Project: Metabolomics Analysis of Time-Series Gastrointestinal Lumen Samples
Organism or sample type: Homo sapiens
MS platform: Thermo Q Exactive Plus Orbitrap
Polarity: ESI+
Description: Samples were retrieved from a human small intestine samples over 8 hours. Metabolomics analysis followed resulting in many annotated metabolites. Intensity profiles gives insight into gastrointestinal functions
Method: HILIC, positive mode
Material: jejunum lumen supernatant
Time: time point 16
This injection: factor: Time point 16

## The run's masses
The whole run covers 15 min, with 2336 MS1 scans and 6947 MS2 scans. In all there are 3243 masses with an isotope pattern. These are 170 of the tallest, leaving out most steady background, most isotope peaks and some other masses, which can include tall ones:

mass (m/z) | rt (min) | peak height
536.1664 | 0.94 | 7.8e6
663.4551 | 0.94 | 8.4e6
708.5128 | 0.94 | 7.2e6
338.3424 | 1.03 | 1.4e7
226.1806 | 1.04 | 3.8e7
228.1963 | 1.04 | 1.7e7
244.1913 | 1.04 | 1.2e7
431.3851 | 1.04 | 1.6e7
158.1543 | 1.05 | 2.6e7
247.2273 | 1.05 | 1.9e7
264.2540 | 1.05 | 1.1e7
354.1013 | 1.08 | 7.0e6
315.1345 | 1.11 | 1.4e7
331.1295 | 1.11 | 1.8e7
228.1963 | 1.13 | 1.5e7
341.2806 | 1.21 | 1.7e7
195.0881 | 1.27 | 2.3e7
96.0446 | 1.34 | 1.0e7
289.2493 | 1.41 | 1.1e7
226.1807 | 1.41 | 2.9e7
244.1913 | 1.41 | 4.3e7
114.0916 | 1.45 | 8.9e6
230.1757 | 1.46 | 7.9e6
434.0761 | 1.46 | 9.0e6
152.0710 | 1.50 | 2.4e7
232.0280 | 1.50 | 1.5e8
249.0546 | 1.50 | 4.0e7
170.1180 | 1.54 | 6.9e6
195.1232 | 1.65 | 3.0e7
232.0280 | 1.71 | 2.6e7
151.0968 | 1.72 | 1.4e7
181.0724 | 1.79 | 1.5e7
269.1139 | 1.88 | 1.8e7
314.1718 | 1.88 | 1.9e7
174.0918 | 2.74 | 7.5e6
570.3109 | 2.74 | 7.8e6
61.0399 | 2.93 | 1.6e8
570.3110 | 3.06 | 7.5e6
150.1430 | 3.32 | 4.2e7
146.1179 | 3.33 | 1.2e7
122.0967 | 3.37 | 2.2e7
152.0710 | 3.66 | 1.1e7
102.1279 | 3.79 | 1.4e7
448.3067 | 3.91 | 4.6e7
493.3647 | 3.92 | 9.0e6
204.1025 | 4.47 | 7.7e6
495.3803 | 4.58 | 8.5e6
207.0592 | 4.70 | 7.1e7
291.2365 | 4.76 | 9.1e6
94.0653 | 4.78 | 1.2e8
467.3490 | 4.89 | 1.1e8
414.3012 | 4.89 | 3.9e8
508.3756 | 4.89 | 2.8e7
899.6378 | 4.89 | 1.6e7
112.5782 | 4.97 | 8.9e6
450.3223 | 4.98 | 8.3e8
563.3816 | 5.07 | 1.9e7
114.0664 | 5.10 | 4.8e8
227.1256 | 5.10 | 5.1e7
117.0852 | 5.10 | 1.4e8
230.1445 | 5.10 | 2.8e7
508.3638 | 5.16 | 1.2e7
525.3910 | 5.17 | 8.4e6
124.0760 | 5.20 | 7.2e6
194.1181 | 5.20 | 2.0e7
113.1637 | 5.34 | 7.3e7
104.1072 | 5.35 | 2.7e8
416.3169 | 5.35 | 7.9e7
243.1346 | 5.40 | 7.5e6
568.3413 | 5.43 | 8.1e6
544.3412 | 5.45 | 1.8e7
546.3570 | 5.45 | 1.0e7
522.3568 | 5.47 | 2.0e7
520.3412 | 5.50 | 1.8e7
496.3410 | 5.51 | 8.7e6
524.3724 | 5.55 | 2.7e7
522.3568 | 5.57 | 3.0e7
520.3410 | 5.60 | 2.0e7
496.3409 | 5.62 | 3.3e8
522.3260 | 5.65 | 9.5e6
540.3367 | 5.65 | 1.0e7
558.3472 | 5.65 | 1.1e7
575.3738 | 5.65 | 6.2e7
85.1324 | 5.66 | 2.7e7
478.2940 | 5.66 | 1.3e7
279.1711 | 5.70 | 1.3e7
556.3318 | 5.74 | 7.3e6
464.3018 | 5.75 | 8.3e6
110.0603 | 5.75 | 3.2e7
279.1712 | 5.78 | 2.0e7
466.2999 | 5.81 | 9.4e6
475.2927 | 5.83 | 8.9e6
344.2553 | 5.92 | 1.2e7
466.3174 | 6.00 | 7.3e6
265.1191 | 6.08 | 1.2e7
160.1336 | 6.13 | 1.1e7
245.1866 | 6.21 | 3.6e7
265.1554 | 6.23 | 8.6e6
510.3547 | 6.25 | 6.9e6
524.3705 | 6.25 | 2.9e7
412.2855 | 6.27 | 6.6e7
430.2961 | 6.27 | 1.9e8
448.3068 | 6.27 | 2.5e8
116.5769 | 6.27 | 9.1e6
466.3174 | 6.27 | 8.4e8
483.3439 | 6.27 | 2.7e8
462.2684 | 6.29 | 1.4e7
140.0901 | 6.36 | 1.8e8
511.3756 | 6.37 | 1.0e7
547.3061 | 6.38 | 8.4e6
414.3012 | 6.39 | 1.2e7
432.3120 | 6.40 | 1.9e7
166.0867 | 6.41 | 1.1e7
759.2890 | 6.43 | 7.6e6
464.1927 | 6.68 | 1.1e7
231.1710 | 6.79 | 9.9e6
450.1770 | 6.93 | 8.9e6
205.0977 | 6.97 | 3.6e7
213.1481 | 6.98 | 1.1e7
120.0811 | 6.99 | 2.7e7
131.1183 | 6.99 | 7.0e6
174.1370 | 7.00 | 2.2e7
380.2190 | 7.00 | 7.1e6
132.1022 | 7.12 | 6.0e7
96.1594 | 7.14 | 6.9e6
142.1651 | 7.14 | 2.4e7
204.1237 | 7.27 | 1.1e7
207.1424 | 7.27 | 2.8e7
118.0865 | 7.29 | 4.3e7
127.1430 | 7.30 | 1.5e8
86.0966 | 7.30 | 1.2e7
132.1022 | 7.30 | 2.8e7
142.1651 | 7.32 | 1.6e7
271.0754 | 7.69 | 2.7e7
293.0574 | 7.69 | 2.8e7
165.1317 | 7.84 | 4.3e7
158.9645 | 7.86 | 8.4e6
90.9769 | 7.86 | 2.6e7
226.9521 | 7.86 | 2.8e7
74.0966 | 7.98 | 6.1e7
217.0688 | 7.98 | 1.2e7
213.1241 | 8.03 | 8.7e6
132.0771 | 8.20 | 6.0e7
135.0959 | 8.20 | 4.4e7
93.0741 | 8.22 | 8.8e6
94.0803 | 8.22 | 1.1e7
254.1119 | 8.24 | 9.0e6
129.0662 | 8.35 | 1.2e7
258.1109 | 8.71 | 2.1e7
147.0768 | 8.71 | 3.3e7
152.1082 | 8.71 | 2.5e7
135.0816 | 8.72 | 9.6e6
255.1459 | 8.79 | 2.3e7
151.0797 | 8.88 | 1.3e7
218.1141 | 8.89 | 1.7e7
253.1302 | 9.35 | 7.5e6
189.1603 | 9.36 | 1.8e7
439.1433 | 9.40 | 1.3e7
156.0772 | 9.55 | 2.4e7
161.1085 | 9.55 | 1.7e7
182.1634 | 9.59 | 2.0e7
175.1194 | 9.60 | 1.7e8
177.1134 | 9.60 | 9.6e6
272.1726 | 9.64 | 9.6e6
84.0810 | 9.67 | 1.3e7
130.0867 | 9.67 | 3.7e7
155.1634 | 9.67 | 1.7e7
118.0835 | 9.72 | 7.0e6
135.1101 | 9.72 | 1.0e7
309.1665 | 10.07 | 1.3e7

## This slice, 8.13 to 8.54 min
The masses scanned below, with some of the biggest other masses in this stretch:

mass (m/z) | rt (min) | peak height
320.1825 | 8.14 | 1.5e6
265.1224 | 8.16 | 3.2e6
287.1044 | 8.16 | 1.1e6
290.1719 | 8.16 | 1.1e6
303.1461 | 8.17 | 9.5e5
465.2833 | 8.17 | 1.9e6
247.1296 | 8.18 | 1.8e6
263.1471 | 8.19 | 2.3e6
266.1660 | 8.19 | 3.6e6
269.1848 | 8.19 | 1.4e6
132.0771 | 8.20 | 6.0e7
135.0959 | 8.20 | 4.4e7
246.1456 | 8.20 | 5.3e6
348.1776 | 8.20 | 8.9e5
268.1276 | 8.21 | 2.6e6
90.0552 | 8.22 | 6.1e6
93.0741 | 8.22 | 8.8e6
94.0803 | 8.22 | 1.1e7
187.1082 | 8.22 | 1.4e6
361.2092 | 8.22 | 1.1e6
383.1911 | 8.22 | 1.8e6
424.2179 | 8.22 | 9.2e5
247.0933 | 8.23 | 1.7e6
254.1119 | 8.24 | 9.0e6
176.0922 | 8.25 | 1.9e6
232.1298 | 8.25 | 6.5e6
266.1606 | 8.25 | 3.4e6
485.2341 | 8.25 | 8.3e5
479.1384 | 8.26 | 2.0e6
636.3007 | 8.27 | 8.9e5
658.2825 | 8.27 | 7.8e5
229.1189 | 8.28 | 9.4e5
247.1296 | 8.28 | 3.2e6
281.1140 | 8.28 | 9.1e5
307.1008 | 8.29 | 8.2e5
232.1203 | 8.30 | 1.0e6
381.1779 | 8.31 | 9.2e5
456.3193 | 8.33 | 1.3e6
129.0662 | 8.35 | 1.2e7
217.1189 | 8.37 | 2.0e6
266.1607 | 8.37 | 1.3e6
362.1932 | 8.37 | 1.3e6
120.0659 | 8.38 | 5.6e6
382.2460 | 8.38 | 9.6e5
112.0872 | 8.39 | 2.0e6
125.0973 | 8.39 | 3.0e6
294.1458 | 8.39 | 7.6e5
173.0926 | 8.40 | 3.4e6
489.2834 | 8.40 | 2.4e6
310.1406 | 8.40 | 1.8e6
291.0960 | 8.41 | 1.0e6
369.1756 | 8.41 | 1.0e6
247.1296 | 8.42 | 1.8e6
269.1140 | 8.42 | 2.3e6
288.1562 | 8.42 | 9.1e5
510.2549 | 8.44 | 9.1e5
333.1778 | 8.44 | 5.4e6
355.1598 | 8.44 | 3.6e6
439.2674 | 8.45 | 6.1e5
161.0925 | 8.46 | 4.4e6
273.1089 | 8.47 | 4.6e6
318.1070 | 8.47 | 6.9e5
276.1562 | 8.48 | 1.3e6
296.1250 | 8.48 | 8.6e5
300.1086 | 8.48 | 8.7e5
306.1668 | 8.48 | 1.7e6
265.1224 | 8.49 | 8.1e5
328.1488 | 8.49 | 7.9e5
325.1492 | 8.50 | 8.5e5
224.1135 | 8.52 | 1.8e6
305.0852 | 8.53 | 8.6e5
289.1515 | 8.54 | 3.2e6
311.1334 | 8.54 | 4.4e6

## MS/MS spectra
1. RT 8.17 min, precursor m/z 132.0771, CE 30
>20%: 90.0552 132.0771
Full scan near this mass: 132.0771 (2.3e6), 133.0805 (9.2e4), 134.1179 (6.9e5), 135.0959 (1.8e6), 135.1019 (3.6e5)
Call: [M+H]+ of C4H9N3O2, probably Creatine, CN(CC(=O)O)C(=N)N. Confidence 0.86. Class: Carboxylic acids and derivatives.
Ranked candidates for C4H9N3O2 [M+H]+:
- Creatine, CN(CC(=O)O)C(=N)N: 0.86
- none of these: 0.14
Annotated peaks:
- 90.0552 C3H8NO2+ (loss of CH2N2)
- 132.0771 C4H10N3O2+ (precursor)

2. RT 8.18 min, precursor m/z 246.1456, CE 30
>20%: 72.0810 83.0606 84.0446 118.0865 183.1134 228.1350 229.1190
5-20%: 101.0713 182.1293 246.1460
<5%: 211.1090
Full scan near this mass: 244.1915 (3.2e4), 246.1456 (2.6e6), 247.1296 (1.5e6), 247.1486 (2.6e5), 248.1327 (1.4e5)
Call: C10H20N3O4+; most likely C10H19N3O4 as [M+H]+. No structure assigned. Confidence 0.99. Class: Carboxylic acids and derivatives.
Ranked candidates for C10H19N3O4 [M+H]+:
- Glutaminyl-Valine, CC(C)C(NC(=O)C(N)CCC(N)=O)C(=O)O: 0.45
- none of these: 0.55
Annotated peaks:
- 72.0810 C4H10N+
- 83.0606 C4H7N2+
- 84.0446 C4H6NO+
- 101.0713 C4H9N2O+
- 118.0865 C5H12NO2+
- 182.1293 C9H16N3O+ (loss of CH2O2 + H2O)
- 183.1134 C9H15N2O2+ (loss of CH5NO2)
- 211.1090 C10H15N2O3+ (loss of H2O + NH3)
- 228.1350 C10H18N3O3+ (loss of H2O)
- 229.1190 C10H17N2O4+ (loss of NH3)
- 246.1460 C10H20N3O4+ (precursor)

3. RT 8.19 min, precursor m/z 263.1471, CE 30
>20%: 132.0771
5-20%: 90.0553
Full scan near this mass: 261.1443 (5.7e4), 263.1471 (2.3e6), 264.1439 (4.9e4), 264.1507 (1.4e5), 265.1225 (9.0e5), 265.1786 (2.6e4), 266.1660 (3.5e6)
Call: Elutes with scan 1, and together they fit one molecule, C4H9N3O2, as [M+H]+ there and [2M+H]+ here. So this ion is probably C8H19N6O4+.
Annotated peaks:
- 90.0553 C3H8NO2+
- 132.0771 C4H10N3O2+

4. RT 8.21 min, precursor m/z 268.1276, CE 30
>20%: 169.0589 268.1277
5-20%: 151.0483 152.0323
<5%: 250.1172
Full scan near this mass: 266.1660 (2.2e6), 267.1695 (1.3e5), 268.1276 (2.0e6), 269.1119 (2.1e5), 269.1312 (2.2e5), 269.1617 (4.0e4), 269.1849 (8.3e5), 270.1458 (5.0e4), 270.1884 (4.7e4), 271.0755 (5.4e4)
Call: Appears at about the same time as scan 2, and together they fit one molecule, C10H19N3O4, as [M+H]+ there and [M+Na]+ here. So this ion is probably C10H19N3NaO4+.
Ranked candidates for C10H19N3O4 [M+Na]+:
- H-Val-Gln-OH, CC(C)C(N)C(=O)NC(CCC(N)=O)C(=O)O: 0.29
- Glutaminyl-Valine, CC(C)C(NC(=O)C(N)CCC(N)=O)C(=O)O: 0.06
- none of these: 0.65
Annotated peaks:
- 151.0483 C5H8N2NaO2+
- 152.0323 C5H7NNaO3+
- 169.0589 C5H10N2NaO3+ (loss of C5H9NO)
- 250.1172 C10H17N3NaO3+ (loss of H2O)
- 268.1277 C10H19N3NaO4+ (precursor)

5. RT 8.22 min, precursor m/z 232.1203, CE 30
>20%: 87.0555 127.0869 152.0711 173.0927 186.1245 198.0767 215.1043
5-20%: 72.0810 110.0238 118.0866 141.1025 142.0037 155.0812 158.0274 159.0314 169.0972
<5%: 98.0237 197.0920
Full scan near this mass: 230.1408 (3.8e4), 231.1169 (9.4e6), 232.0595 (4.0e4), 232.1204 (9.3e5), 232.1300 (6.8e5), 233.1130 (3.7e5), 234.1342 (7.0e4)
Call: Fragments with one fitting formula: 169.0972 C8H13N2O2+, 141.1025 C7H13N2O+, 127.0869 C6H11N2O+, 118.0866 C5H12NO2+, 87.0555 C3H7N2O+, 72.0810 C4H10N+.

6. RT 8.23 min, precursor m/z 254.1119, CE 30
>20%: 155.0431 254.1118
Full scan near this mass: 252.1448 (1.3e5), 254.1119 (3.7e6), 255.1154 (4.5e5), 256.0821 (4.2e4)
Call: [M+Na]+ of C9H17N3O4; a weak lead is H-Val-Asn-OH, CC(C)C(N)C(=O)NC(CC(N)=O)C(=O)O or something close to it. Confidence 0.62. Class: Carboxylic acids and derivatives.
Annotated peaks:
- 155.0431 C4H8N2NaO3+ (loss of C5H9NO)
- 254.1118 C9H17N3NaO4+ (precursor)

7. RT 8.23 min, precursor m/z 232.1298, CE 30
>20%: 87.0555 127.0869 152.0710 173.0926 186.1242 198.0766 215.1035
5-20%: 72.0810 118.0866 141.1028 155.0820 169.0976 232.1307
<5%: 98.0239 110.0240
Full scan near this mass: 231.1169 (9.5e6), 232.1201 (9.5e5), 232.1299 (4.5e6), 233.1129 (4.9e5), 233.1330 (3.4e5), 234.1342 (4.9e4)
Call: Elutes with scan 6, and together they fit one molecule, C9H17N3O4, as [M+Na]+ there and [M+H]+ here. So this ion is probably C9H18N3O4+.
Ranked candidates for C9H17N3O4 [M+H]+:
- Asn-Val, CC(C)C(NC(=O)C(N)CC(N)=O)C(=O)O: 0.32
- none of these: 0.68
Annotated peaks:
- 72.0810 C4H10N+
- 87.0555 C3H7N2O+
- 98.0239 C4H4NO2+
- 110.0240 C5H4NO2+
- 118.0866 C5H12NO2+
- 127.0869 C6H11N2O+
- 141.1028 C7H13N2O+ (loss of C2H5NO3)
- 152.0710 C8H10NO2+
- 155.0820 C7H11N2O2+ (loss of C2H7NO2)
- 169.0976 C8H13N2O2+ (loss of CH5NO2)
- 173.0926 C7H13N2O3+ (loss of C2H5NO)
- 186.1242 C8H16N3O2+ (loss of CH2O2)
- 215.1035 C9H15N2O4+ (loss of NH3)
- 232.1307 C9H18N3O4+ (precursor)

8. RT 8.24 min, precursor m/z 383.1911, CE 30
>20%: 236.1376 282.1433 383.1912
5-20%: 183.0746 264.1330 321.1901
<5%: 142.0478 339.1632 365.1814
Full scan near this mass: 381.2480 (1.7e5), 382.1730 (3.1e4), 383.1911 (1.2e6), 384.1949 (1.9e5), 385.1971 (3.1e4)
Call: C15H28N4NaO6+; most likely C15H28N4O6 as [M+Na]+. No structure assigned. Confidence 0.99.
Annotated peaks:
- 142.0478 C4H9NNaO3+
- 183.0746 C6H12N2NaO3+
- 236.1376 C10H19N3NaO2+
- 264.1330 C11H19N3NaO3+
- 282.1433 C11H21N3NaO4+
- 321.1901 C14H26N4NaO3+ (loss of CH2O3)
- 365.1814 C15H26N4NaO5+ (loss of H2O)
- 383.1912 C15H28N4NaO6+ (precursor)

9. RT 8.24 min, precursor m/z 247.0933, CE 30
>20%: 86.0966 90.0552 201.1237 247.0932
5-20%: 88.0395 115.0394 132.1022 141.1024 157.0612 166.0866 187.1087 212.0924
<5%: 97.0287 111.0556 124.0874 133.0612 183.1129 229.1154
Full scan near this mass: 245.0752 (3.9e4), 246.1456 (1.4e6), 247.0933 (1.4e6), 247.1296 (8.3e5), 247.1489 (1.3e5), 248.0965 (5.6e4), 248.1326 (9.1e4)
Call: The ion is C9H15N2O6+. Confidence 0.97.
Ranked candidates:
- 5,6-Dihydrouridine, O=C1CCN(C2OC(CO)C(O)C2O)C(=O)N1 as [M+H]+: 0.23
- NC(=O)CC(NC1OC(CO)C(O)C1O)C(=O)O as [M+H-H2O]+: 0.05
- NC(CC(=O)NC1OC(CO)C(O)C1O)C(=O)O as [M+H-H2O]+ (in silico): 0.05
- none of these: 0.67
Annotated peaks:
- 86.0966 C5H12N+
- 88.0395 C3H6NO2+
- 90.0552 C3H8NO2+
- 97.0287 C5H5O2+
- 111.0556 C5H7N2O+
- 115.0394 C5H7O3+
- 132.1022 C6H14NO2+
- 133.0612 C4H9N2O3+
- 141.1024 C7H13N2O+
- 157.0612 C6H9N2O3+ (loss of C3H6O3)
- 247.0932 C9H15N2O6+ (precursor)

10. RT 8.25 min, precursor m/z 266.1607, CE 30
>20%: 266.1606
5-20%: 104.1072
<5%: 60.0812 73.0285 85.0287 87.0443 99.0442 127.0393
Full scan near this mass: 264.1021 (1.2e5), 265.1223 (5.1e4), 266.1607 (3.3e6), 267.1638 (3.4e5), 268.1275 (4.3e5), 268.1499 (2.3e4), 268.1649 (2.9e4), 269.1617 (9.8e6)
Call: The ion is C11H24NO6+. Confidence 1.00. Class: Organooxygen compounds.
Annotated peaks:
- 60.0812 C3H10N+
- 73.0285 C3H5O2+
- 85.0287 C4H5O2+
- 87.0443 C4H7O2+
- 99.0442 C5H7O2+
- 104.1072 C5H14NO+
- 127.0393 C6H7O3+
- 266.1606 C11H24NO6+ (precursor)

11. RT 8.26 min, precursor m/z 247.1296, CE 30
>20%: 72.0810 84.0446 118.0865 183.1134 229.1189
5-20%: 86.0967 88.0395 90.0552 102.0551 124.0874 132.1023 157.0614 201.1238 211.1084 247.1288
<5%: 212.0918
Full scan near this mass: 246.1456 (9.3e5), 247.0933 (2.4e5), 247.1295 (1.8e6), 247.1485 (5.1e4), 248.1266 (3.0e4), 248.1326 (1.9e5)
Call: [M+H]+ of C10H18N2O5; a weak lead is H-glu-val-oh, CC(C)C(NC(=O)C(N)CCC(=O)O)C(=O)O or something close to it. Confidence 0.63. Class: Carboxylic acids and derivatives.
Annotated peaks:
- 72.0810 C4H10N+
- 84.0446 C4H6NO+
- 86.0967 C5H12N+
- 88.0395 C3H6NO2+
- 90.0552 C3H8NO2+
- 102.0551 C4H8NO2+
- 118.0865 C5H12NO2+
- 132.1023 C6H14NO2+
- 157.0614 C6H9N2O3+ (loss of C4H10O2)
- 183.1134 C9H15N2O2+ (loss of CH2O2 + H2O)
- 201.1238 C9H17N2O3+ (loss of CH2O2)
- 211.1084 C10H15N2O3+ (loss of 2 H2O)
- 212.0918 C10H14NO4+ (loss of H2O + NH3)
- 229.1189 C10H17N2O4+ (loss of H2O)
- 247.1288 C10H19N2O5+ (precursor)

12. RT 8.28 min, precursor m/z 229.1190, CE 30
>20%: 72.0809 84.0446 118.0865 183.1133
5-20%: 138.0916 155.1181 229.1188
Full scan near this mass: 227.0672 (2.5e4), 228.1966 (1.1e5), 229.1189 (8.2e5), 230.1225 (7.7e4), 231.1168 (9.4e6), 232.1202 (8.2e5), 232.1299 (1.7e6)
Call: Appears at about the same time as scan 11, and the two masses fit one molecule, C10H18N2O5, as [M+H]+ there and [M+H-H2O]+ here. So this ion is probably C10H17N2O4+.
Annotated peaks:
- 72.0809 C4H10N+
- 84.0446 C4H6NO+
- 118.0865 C5H12NO2+
- 138.0916 C8H12NO+ (loss of C2H5NO3)
- 155.1181 C8H15N2O+ (loss of C2H2O3)
- 183.1133 C9H15N2O2+ (loss of CH2O2)
- 229.1188 C10H17N2O4+ (precursor)

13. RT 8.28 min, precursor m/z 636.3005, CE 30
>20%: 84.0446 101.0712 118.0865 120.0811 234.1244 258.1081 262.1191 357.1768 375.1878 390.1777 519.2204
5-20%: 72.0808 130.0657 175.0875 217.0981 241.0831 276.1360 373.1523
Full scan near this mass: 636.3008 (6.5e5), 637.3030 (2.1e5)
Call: C28H42N7O10+; most likely C28H41N7O10 as [M+H]+. No structure assigned. Confidence 1.00. Class: Carboxylic acids and derivatives.
Ranked candidates for C28H41N7O10 [M+H]+:
- CC(C)C(NC(=O)C(CCC(=O)O)NC(=O)C(CCC(N)=O)NC(=O)C(Cc1ccccc1)NC(=O)C(N)CC(N)=O)C(=O)O (in silico): 0.22
- none of these: 0.78
Annotated peaks:
- 72.0808 C4H10N+
- 84.0446 C4H6NO+
- 101.0712 C4H9N2O+
- 118.0865 C5H12NO2+
- 120.0811 C8H10N+
- 130.0657 C9H8N+
- 175.0875 C10H11N2O+
- 217.0981 C12H13N2O2+
- 234.1244 C12H16N3O2+
- 258.1081 C8H14N6O4+•
- 262.1191 C13H16N3O3+
- 373.1523 C18H21N4O5+
- 375.1878 C15H27N4O7+
- 519.2204 C23H31N6O8+

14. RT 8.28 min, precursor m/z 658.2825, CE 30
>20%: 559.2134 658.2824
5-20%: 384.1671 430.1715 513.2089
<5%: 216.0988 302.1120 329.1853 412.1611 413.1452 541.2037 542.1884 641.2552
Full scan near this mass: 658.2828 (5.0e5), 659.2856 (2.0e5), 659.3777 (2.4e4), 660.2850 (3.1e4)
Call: Appears at about the same time as scan 13, and together they fit one molecule, C28H41N7O10, as [M+H]+ there and [M+Na]+ here. That would make the ion C28H41N7NaO10+.
Annotated peaks:
- 216.0988 C8H14N3O4+
- 302.1120 C13H17N3NaO4+
- 513.2089 C22H30N6NaO7+
- 541.2037 C23H30N6NaO8+
- 559.2134 C23H32N6NaO9+ (loss of C5H9NO)
- 641.2552 C28H38N6NaO10+ (loss of NH3)
- 658.2824 C28H41N7NaO10+ (precursor)

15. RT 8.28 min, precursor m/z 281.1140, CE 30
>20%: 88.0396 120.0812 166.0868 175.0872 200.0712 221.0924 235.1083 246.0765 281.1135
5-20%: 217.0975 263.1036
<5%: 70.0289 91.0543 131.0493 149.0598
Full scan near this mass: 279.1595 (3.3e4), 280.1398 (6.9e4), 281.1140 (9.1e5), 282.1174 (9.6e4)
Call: [M+H]+ of Asp-Phe (C13H16N2O5); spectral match. NC(CC(=O)O)C(=O)NC(Cc1ccccc1)C(=O)O.
Annotated peaks:
- 70.0289 C3H4NO+
- 88.0396 C3H6NO2+
- 91.0543 C7H7+ benzyl/tropylium
- 120.0812 C8H10N+ phenylalanine immonium
- 131.0493 C9H7O+
- 149.0598 C9H9O2+ (piece *C(Cc1ccccc1)C(=O)O)
- 166.0868 C9H12NO2+ (piece *NC(Cc1ccccc1)C(=O)O)
- 175.0872 C10H11N2O+
- 200.0712 C12H10NO2+
- 217.0975 C12H13N2O2+ (loss of CH2O2 + H2O)
- 221.0924 C11H13N2O3+ (piece *C(N)C(=O)NC(Cc1ccccc1)C(=O)O)
- 235.1083 C12H15N2O3+ (loss of CH2O2)
- 246.0765 C13H12NO4+ (loss of H2O + NH3)
- 263.1036 C13H15N2O4+ (loss of H2O)
- 281.1135 C13H17N2O5+ (precursor)

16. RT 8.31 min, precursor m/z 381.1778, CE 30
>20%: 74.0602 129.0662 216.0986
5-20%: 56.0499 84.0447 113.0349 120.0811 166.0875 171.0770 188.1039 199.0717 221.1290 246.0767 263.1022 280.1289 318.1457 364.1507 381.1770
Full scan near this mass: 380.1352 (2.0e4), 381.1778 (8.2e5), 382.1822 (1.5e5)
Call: [M+H]+ of C17H24N4O6; a weak lead is Thr-Asn-Phe, CC(O)C(N)C(=O)NC(CC(N)=O)C(=O)NC(Cc1ccccc1)C(=O)O or something close to it. Confidence 0.69. Class: Polypeptides.
Annotated peaks:
- 56.0499 C3H6N+
- 74.0602 C3H8NO+
- 84.0447 C4H6NO+
- 113.0349 C4H5N2O2+
- 120.0811 C8H10N+
- 129.0662 C5H9N2O2+
- 166.0875 C9H12NO2+
- 171.0770 C7H11N2O3+
- 188.1039 C7H14N3O3+
- 199.0717 C8H11N2O4+
- 216.0986 C8H14N3O4+
- 221.1290 C12H17N2O2+
- 246.0767 C13H12NO4+
- 318.1457 C16H20N3O4+ (loss of CH5NO2)
- 364.1507 C17H22N3O6+ (loss of NH3)
- 381.1770 C17H25N4O6+ (precursor)

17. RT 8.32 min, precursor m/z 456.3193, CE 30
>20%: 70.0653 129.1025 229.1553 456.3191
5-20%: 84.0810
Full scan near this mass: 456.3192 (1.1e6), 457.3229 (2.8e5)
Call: C22H42N5O5+; most likely C22H41N5O5 as [M+H]+. No structure assigned. Confidence 0.99. Class: Carboxylic acids and derivatives.
Ranked candidates for C22H41N5O5 [M+H]+:
- CC(C)CC(NC(=O)C1CCCN1C(=O)C(NC(=O)C(N)CCCCN)C(C)C)C(=O)O (in silico): 0.07
- CCC(C)C(NC(=O)C1CCCN1C(=O)C(NC(=O)C(N)CCCCN)C(C)C)C(=O)O (in silico): 0.05
- none of these: 0.88
Annotated peaks:
- 70.0653 C4H8N+
- 84.0810 C5H10N+
- 129.1025 C6H13N2O+
- 229.1553 C11H21N2O3+
- 456.3191 C22H42N5O5+ (precursor)

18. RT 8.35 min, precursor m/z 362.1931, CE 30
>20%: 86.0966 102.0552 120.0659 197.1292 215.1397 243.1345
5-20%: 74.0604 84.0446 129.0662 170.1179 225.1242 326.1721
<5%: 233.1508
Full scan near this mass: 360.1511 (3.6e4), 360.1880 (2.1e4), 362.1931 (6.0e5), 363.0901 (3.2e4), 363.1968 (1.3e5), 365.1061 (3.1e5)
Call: C15H28N3O7+; most likely C15H27N3O7 as [M+H]+. No structure assigned. Confidence 1.00. Class: Polypeptides.
Annotated peaks:
- 74.0604 C3H8NO+
- 84.0446 C4H6NO+
- 86.0966 C5H12N+
- 102.0552 C4H8NO2+
- 120.0659 C4H10NO3+
- 129.0662 C5H9N2O2+
- 170.1179 C9H16NO2+
- 197.1292 C10H17N2O2+
- 215.1397 C10H19N2O3+
- 225.1242 C11H17N2O3+
- 233.1508 C10H21N2O4+
- 243.1345 C11H19N2O4+
- 326.1721 C15H24N3O5+ (loss of 2 H2O)

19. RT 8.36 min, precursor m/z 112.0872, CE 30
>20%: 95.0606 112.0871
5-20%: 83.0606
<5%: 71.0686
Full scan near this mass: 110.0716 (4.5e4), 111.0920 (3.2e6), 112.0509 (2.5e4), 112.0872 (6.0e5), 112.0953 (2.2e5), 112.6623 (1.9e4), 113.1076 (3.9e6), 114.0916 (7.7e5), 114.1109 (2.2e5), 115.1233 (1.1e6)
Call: The ion is C5H10N3+. Confidence 1.00. Class: Organonitrogen compounds.
Annotated peaks:
- 83.0606 C4H7N2+ (loss of CH3N)
- 95.0606 C5H7N2+ (loss of NH3)
- 112.0871 C5H10N3+ (precursor)

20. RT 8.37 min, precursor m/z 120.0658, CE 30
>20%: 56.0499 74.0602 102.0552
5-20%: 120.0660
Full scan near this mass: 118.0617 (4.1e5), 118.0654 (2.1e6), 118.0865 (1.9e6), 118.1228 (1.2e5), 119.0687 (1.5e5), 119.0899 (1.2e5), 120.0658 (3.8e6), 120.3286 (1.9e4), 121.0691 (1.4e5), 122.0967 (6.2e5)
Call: The ion is C4H10NO3+. Confidence 1.00. Class: Carboxylic acids and derivatives.
Annotated peaks:
- 56.0499 C3H6N+ (loss of CH2O2 + H2O)
- 74.0602 C3H8NO+ (loss of CH2O2)
- 102.0552 C4H8NO2+ (loss of H2O)
- 120.0660 C4H10NO3+ (precursor)

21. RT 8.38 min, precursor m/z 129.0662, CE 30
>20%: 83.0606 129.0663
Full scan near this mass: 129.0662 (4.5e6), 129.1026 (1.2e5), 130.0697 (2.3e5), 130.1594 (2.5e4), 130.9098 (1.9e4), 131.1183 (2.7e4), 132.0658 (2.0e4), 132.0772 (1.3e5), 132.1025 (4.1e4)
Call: C5H9N2O2+; most likely C5H8N2O2 as [M+H]+. No structure assigned. Confidence 0.97. Class: Carboxylic acids and derivatives.
Ranked candidates for C5H8N2O2 [M+H]+:
- 3-methyl-4,5-dihydro-1H-pyrazole-5-carboxylic acid, CC1=NNC(C(=O)O)C1: 0.15
- 1,2,5,6-tetrahydropyrimidine-6-carboxylic acid, O=C(O)C1CC=NCN1: 0.05
- 1,4,5,6-tetrahydropyridazine-6-carboxylic acid, O=C(O)C1CCC=NN1: 0.04
- 2-methyl-4,5-dihydro-1H-imidazole-5-carboxylic acid, CC1=NCC(C(=O)O)N1: 0.03
- none of these: 0.73
Annotated peaks:
- 83.0606 C4H7N2+ (loss of CH2O2)
- 129.0663 C5H9N2O2+ (precursor)

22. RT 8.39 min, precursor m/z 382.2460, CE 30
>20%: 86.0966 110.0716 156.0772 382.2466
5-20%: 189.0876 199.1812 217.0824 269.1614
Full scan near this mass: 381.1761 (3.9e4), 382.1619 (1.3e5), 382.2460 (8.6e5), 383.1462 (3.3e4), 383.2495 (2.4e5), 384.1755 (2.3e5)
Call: [M+H]+ of C18H31N5O4; a weak lead is CCC(C)C(NC(=O)C(N)CC(C)C)C(=O)NC(Cc1cnc[nH]1)C(=O)O or something close to it. Confidence 0.52. Class: Polypeptides.
Annotated peaks:
- 86.0966 C5H12N+
- 110.0716 C5H8N3+
- 156.0772 C6H10N3O2+
- 189.0876 C7H13N2O4+
- 199.1812 C11H23N2O+
- 269.1614 C12H21N4O3+
- 382.2466 C18H32N5O4+ (precursor)

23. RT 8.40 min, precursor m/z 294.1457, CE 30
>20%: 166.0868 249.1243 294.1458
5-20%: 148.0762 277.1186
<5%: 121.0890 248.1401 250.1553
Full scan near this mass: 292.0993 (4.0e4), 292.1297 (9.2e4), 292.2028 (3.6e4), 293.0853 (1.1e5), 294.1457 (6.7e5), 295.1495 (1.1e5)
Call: The ion is C14H20N3O4+. Confidence 0.99. Class: Carboxylic acids and derivatives.
Annotated peaks:
- 148.0762 C9H10NO+
- 166.0868 C9H12NO2+
- 248.1401 C13H18N3O2+ (loss of CH2O2)
- 249.1243 C13H17N2O3+ (loss of CH3NO)
- 250.1553 C13H20N3O2+ (loss of CO2)
- 277.1186 C14H17N2O4+ (loss of NH3)
- 294.1458 C14H20N3O4+ (precursor)

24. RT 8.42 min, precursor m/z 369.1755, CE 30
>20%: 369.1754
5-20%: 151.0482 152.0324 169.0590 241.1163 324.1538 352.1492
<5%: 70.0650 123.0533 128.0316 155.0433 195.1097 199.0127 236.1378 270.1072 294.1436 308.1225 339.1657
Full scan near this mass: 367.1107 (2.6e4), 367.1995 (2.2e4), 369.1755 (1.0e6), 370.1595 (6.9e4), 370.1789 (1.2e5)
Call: C14H26N4NaO6+; most likely C14H26N4O6 as [M+Na]+. No structure assigned. Confidence 1.00.
Annotated peaks:
- 70.0650 C4H8N+
- 123.0533 C4H8N2NaO+
- 128.0316 C3H7NNaO3+
- 151.0482 C5H8N2NaO2+
- 152.0324 C5H7NNaO3+
- 155.0433 C4H8N2NaO3+
- 169.0590 C5H10N2NaO3+
- 195.1097 C5H15N4O4+
- 236.1378 C10H19N3NaO2+
- 241.1163 C9H18N2NaO4+
- 270.1072 C9H17N3NaO5+ (loss of C5H9NO)
- 294.1436 C12H21N3NaO4+ (loss of C2H5NO2)
- 308.1225 C12H19N3NaO5+ (loss of C2H7NO)
- 324.1538 C13H23N3NaO5+ (loss of CH3NO)
- 339.1657 C13H24N4NaO5+ (loss of CH2O)
- 352.1492 C14H23N3NaO6+ (loss of NH3)
- 369.1754 C14H26N4NaO6+ (precursor)

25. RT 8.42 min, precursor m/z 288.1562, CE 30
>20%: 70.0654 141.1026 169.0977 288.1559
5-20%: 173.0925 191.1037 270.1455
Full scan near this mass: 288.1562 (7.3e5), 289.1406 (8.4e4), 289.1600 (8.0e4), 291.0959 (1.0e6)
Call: C12H22N3O5+; most likely C12H21N3O5 as [M+H]+. No structure assigned. Confidence 1.00.
Ranked candidates for C12H21N3O5 [M+H]+:
- Pro-Ala-Thr, CC(NC(=O)C1CCCN1)C(=O)NC(C(=O)O)C(C)O: 0.50
- none of these: 0.50
Annotated peaks:
- 70.0654 C4H8N+
- 141.1026 C7H13N2O+
- 169.0977 C8H13N2O2+
- 173.0925 C7H13N2O3+
- 191.1037 C7H15N2O4+ (loss of C5H7NO)
- 270.1455 C12H20N3O4+ (loss of H2O)
- 288.1559 C12H22N3O5+ (precursor)

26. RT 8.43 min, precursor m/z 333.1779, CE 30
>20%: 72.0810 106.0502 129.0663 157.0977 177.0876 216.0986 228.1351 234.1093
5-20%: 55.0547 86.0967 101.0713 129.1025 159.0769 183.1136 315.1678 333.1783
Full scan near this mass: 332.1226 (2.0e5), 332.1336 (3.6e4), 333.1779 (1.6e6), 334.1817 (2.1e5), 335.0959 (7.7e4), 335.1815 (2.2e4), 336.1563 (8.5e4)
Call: C13H25N4O6+; most likely C13H24N4O6 as [M+H]+. No structure assigned. Confidence 1.00. Class: Polypeptides.
Ranked candidates for C13H24N4O6 [M+H]+:
- CC(NC(=O)CNC(=O)C(N)C(C)C)C(=O)NC(CO)C(=O)O (in silico): 0.22
- none of these: 0.78
Annotated peaks:
- 55.0547 C4H7+
- 72.0810 C4H10N+
- 86.0967 C5H12N+
- 101.0713 C4H9N2O+
- 106.0502 C3H8NO3+
- 129.0663 C5H9N2O2+
- 129.1025 C6H13N2O+
- 157.0977 C7H13N2O2+
- 159.0769 C6H11N2O3+
- 177.0876 C6H13N2O4+
- 183.1136 C9H15N2O2+
- 216.0986 C8H14N3O4+
- 228.1351 C10H18N3O3+
- 234.1093 C8H16N3O5+ (loss of C5H9NO)
- 315.1678 C13H23N4O5+ (loss of H2O)
- 333.1783 C13H25N4O6+ (precursor)

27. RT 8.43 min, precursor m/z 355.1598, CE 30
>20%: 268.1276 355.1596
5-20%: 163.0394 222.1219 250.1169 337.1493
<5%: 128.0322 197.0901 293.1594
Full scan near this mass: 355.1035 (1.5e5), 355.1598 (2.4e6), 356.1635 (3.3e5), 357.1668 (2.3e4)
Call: Comes out with scan 26, and the two masses fit one molecule, C13H24N4O6, as [M+H]+ there and [M+Na]+ here. So this ion is probably C13H24N4NaO6+.
Ranked candidates for C13H24N4O6 [M+Na]+:
- CC(NC(=O)CNC(=O)C(N)C(C)C)C(=O)NC(CO)C(=O)O (in silico): 0.13
- none of these: 0.87
Annotated peaks:
- 128.0322 C3H7NNaO3+
- 163.0394 C9H7O3+
- 197.0901 C7H14N2NaO3+
- 222.1219 C9H17N3NaO2+
- 250.1169 C10H17N3NaO3+
- 268.1276 C10H19N3NaO4+ (loss of C3H5NO2)
- 293.1594 C12H22N4NaO3+ (loss of CH2O3)
- 337.1493 C13H22N4NaO5+ (loss of H2O)
- 355.1596 C13H24N4NaO6+ (precursor)

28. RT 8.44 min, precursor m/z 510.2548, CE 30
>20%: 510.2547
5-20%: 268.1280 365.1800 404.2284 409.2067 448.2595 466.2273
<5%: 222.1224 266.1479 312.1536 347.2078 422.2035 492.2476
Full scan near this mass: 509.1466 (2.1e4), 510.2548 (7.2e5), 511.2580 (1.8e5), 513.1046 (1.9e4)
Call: C21H37N5NaO8+; most likely C21H37N5O8 as [M+Na]+. No structure assigned. Confidence 0.99.
Annotated peaks:
- 222.1224 C9H17N3NaO2+
- 266.1479 C11H21N3NaO3+
- 268.1280 C10H19N3NaO4+
- 312.1536 C12H23N3NaO5+
- 365.1800 C15H26N4NaO5+
- 409.2067 C17H30N4NaO6+
- 466.2273 C19H33N5NaO7+ (loss of C2H4O)
- 510.2547 C21H37N5NaO8+ (precursor)

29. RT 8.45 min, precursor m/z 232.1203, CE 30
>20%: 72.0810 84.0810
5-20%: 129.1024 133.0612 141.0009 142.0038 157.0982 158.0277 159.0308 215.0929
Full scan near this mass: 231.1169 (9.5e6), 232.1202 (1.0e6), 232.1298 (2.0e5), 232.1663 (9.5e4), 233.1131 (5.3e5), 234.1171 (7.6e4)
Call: Losses from the precursor: NH3 to 215.0929. Tentative formulas, best first: C11H14N5O+, score 0.84. If right, neutral C11H13N5O, [M+H]+. If C11H14N5O+: fragment formulas: 215.0929 C11H11N4O+, 84.0810 C5H10N+, 72.0810 C4H10N+.

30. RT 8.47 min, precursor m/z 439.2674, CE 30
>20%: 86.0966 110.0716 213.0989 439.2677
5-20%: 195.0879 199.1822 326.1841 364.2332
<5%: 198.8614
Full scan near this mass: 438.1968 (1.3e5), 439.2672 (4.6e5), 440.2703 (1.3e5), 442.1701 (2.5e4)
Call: C20H35N6O5+; most likely C20H34N6O5 as [M+H]+. No structure assigned. Confidence 0.99. Class: Polypeptides.
Ranked candidates for C20H34N6O5 [M+H]+:
- CCC(C)C(N)C(=O)NC(C(=O)NC(Cc1cnc[nH]1)C(=O)NCC(=O)O)C(C)CC (in silico): 0.04
- CCC(C)C(NC(=O)C(N)CC(C)C)C(=O)NC(Cc1cnc[nH]1)C(=O)NCC(=O)O (in silico): 0.03
- CC(C)CC(N)C(=O)NC(CC(C)C)C(=O)NC(Cc1cnc[nH]1)C(=O)NCC(=O)O (in silico): 0.03
- CCC(C)C(N)C(=O)NC(CC(C)C)C(=O)NC(Cc1cnc[nH]1)C(=O)NCC(=O)O (in silico): 0.03
- none of these: 0.87
Annotated peaks:
- 86.0966 C5H12N+
- 110.0716 C5H8N3+
- 195.0879 C8H11N4O2+
- 213.0989 C8H13N4O3+
- 439.2677 C20H35N6O5+ (precursor)

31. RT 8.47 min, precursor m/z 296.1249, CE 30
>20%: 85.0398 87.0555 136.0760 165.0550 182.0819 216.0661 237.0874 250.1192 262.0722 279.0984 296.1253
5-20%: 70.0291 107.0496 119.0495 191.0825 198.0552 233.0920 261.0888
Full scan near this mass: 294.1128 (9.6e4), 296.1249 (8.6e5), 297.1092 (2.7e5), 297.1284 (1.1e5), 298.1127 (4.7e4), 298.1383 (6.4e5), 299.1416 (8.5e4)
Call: The ion is C13H18N3O5+. Confidence 1.00. Class: Carboxylic acids and derivatives.
Annotated peaks:
- 70.0291 C3H4NO+
- 85.0398 C3H5N2O+
- 87.0555 C3H7N2O+
- 107.0496 C7H7O+
- 119.0495 C8H7O+
- 136.0760 C8H10NO+
- 165.0550 C9H9O3+
- 182.0819 C9H12NO3+
- 191.0825 C10H11N2O2+
- 198.0552 C12H8NO2+
- 216.0661 C12H10NO3+
- 233.0920 C12H13N2O3+ (loss of CH5NO2)
- 237.0874 C11H13N2O4+ (loss of C2H5NO)
- 250.1192 C12H16N3O3+ (loss of CH2O2)
- 279.0984 C13H15N2O5+ (loss of NH3)
- 296.1253 C13H18N3O5+ (precursor)

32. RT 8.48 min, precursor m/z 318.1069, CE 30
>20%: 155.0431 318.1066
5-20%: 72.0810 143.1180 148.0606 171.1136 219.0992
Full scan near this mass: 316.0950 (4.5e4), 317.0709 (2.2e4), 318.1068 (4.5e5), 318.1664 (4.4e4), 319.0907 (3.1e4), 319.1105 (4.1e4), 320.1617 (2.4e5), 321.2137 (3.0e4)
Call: Ion formula probably C13H17N3NaO5+. Confidence 0.65.
Annotated peaks:
- 72.0810 C4H10N+
- 143.1180 C7H15N2O+
- 148.0606 C5H10NO4+
- 155.0431 C4H8N2NaO3+
- 171.1136 C8H15N2O2+
- 219.0992 C11H16NaO3+ (loss of C2HN3O2)
- 318.1066 C13H17N3NaO5+ (precursor)

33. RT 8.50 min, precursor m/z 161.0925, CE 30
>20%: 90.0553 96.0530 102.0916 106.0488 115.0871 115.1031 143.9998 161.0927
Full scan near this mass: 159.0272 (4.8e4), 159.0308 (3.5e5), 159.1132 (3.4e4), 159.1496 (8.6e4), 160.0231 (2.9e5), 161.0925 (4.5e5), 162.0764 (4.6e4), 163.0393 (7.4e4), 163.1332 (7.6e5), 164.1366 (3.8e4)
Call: [M+H]+ of C6H12N2O3; a weak lead is alanyl-L-alanine, CC(N)C(=O)NC(C)C(=O)O or something close to it.

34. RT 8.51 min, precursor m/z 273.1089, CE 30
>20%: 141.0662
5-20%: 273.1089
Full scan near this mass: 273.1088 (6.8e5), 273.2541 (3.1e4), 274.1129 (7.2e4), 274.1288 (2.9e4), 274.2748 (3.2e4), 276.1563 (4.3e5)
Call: The ion is C11H17N2O6+. This scan alone may not settle the call. Confidence 0.94.
Annotated peaks:
- 141.0662 C6H9N2O2+
- 273.1089 C11H17N2O6+ (precursor)

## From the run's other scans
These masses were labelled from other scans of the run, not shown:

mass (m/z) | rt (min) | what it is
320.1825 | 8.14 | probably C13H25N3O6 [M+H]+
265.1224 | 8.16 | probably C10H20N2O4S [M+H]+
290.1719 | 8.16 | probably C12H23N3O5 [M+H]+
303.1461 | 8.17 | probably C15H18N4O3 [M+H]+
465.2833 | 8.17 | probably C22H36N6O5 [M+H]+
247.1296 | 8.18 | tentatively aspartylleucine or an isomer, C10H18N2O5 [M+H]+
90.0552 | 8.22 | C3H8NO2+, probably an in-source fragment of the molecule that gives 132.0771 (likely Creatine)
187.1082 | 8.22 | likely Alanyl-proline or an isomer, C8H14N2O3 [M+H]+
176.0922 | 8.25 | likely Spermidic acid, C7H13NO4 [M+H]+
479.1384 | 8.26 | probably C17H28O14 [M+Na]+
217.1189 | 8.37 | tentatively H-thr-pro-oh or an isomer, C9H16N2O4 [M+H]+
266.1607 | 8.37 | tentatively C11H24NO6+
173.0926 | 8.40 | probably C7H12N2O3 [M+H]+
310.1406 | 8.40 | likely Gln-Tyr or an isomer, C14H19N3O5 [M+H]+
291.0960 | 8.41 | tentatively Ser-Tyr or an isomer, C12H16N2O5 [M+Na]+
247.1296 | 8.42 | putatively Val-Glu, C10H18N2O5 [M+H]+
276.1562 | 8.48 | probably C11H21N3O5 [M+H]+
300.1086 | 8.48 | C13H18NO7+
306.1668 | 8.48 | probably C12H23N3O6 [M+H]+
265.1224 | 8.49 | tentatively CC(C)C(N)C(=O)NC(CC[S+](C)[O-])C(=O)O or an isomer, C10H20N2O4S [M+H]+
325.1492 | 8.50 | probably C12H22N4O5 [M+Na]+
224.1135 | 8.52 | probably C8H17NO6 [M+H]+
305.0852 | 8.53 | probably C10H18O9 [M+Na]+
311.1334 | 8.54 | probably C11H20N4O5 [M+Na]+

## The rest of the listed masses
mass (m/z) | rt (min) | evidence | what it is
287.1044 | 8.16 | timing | probably [M+Na]+ of the molecule that gives 265.1224 (C10H20N2O4S)
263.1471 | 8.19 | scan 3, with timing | probably [2M+H]+ of the molecule that gives 132.0771 (likely Creatine)
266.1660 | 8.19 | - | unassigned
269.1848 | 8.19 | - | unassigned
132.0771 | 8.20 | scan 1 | likely Creatine, C4H9N3O2 [M+H]+
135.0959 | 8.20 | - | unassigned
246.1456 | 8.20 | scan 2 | probably C10H19N3O4 [M+H]+
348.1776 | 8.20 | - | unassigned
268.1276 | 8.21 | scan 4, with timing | probably [M+Na]+ of the molecule that gives 246.1456 (C10H19N3O4)
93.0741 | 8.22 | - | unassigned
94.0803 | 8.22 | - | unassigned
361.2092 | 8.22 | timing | probably [M+H]+ of the molecule that gives 383.1911 (C15H28N4O6)
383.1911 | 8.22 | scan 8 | probably C15H28N4O6 [M+Na]+
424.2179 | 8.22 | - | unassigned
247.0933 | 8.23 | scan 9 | C9H15N2O6+
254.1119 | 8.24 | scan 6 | tentatively H-Val-Asn-OH or an isomer, C9H17N3O4 [M+Na]+
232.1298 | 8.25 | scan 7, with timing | probably [M+H]+ of the molecule that gives 254.1119 (tentatively H-Val-Asn-OH or an isomer)
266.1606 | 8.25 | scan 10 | C11H24NO6+
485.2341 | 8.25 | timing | probably [2M+Na]+ of the molecule that gives 254.1119 (tentatively H-Val-Asn-OH or an isomer)
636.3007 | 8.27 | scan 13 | probably C28H41N7O10 [M+H]+
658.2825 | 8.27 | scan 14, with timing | probably [M+Na]+ of the molecule that gives 636.3007 (C28H41N7O10)
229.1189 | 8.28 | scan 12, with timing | probably [M+H-H2O]+ of the molecule that gives 247.1296 (tentatively H-glu-val-oh or an isomer)
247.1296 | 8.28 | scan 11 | tentatively H-glu-val-oh or an isomer, C10H18N2O5 [M+H]+
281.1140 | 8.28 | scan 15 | putatively Asp-Phe, C13H16N2O5 [M+H]+
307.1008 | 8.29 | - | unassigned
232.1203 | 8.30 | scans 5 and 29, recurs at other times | unassigned (perhaps background, or a peak's tail)
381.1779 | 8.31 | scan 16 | tentatively Thr-Asn-Phe or an isomer, C17H24N4O6 [M+H]+
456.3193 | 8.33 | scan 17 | probably C22H41N5O5 [M+H]+
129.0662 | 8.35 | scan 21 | probably C5H8N2O2 [M+H]+
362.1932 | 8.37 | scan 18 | probably C15H27N3O7 [M+H]+
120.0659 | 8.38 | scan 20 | C4H10NO3+
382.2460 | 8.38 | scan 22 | tentatively CCC(C)C(NC(=O)C(N)CC(C)C)C(=O)NC(Cc1cnc[nH]1)C(=O)O or an isomer, C18H31N5O4 [M+H]+
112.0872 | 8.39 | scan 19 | C5H10N3+
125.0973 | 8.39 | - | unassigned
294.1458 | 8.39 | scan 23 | C14H20N3O4+
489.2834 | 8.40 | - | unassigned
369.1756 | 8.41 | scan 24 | probably C14H26N4O6 [M+Na]+
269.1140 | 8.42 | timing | probably [M+H]+ of the molecule that gives 291.0960 (tentatively Ser-Tyr or an isomer)
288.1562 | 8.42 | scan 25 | probably C12H21N3O5 [M+H]+
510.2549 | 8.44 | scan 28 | probably C21H37N5O8 [M+Na]+
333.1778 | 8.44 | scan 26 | probably C13H24N4O6 [M+H]+
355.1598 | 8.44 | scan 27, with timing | probably [M+Na]+ of the molecule that gives 333.1778 (C13H24N4O6)
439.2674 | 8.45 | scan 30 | probably C20H34N6O5 [M+H]+
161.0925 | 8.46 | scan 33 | tentatively alanyl-L-alanine or an isomer, C6H12N2O3 [M+H]+
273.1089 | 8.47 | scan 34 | probably C11H17N2O6+
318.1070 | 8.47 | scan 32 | tentatively C13H17N3NaO5+
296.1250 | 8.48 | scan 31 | C13H18N3O5+
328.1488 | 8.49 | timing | probably [M+Na]+ of the molecule that gives 306.1668 (C12H23N3O6)
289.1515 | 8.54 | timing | probably [M+H]+ of the molecule that gives 311.1334 (C11H20N4O5)

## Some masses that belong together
- At 8.16 min, 2 masses probably come from one molecule, C10H20N2O4S: 265.1224 [M+H]+ and 287.1044 [M+Na]+.
- At 8.20 min, 3 masses probably come from one molecule, likely Creatine (C4H9N3O2): 132.0771 [M+H]+, 263.1471 [2M+H]+ and 90.0552 fragment.
- At 8.20 min, 2 masses probably come from one molecule, C10H19N3O4: 246.1456 [M+H]+ and 268.1276 [M+Na]+.
- At 8.22 min, 2 masses probably come from one molecule, C15H28N4O6: 383.1911 [M+Na]+ and 361.2092 [M+H]+.
- At 8.24 min, 3 masses probably come from one molecule, tentatively H-Val-Asn-OH or an isomer (C9H17N3O4): 254.1119 [M+Na]+, 232.1298 [M+H]+ and 485.2341 [2M+Na]+.
- At 8.27 min, 2 masses probably come from one molecule, C28H41N7O10: 636.3007 [M+H]+ and 658.2825 [M+Na]+.
- At 8.28 min, 2 masses probably come from one molecule, tentatively H-glu-val-oh or an isomer (C10H18N2O5): 247.1296 [M+H]+ and 229.1189 [M+H-H2O]+.
- At 8.41 min, 2 masses probably come from one molecule, tentatively Ser-Tyr or an isomer (C12H16N2O5): 291.0960 [M+Na]+ and 269.1140 [M+H]+.
- At 8.44 min, 2 masses probably come from one molecule, C13H24N4O6: 333.1778 [M+H]+ and 355.1598 [M+Na]+.
- At 8.48 min, 2 masses probably come from one molecule, C12H23N3O6: 306.1668 [M+H]+ and 328.1488 [M+Na]+.
- At 8.54 min, 2 masses probably come from one molecule, C11H20N4O5: 311.1334 [M+Na]+ and 289.1515 [M+H]+.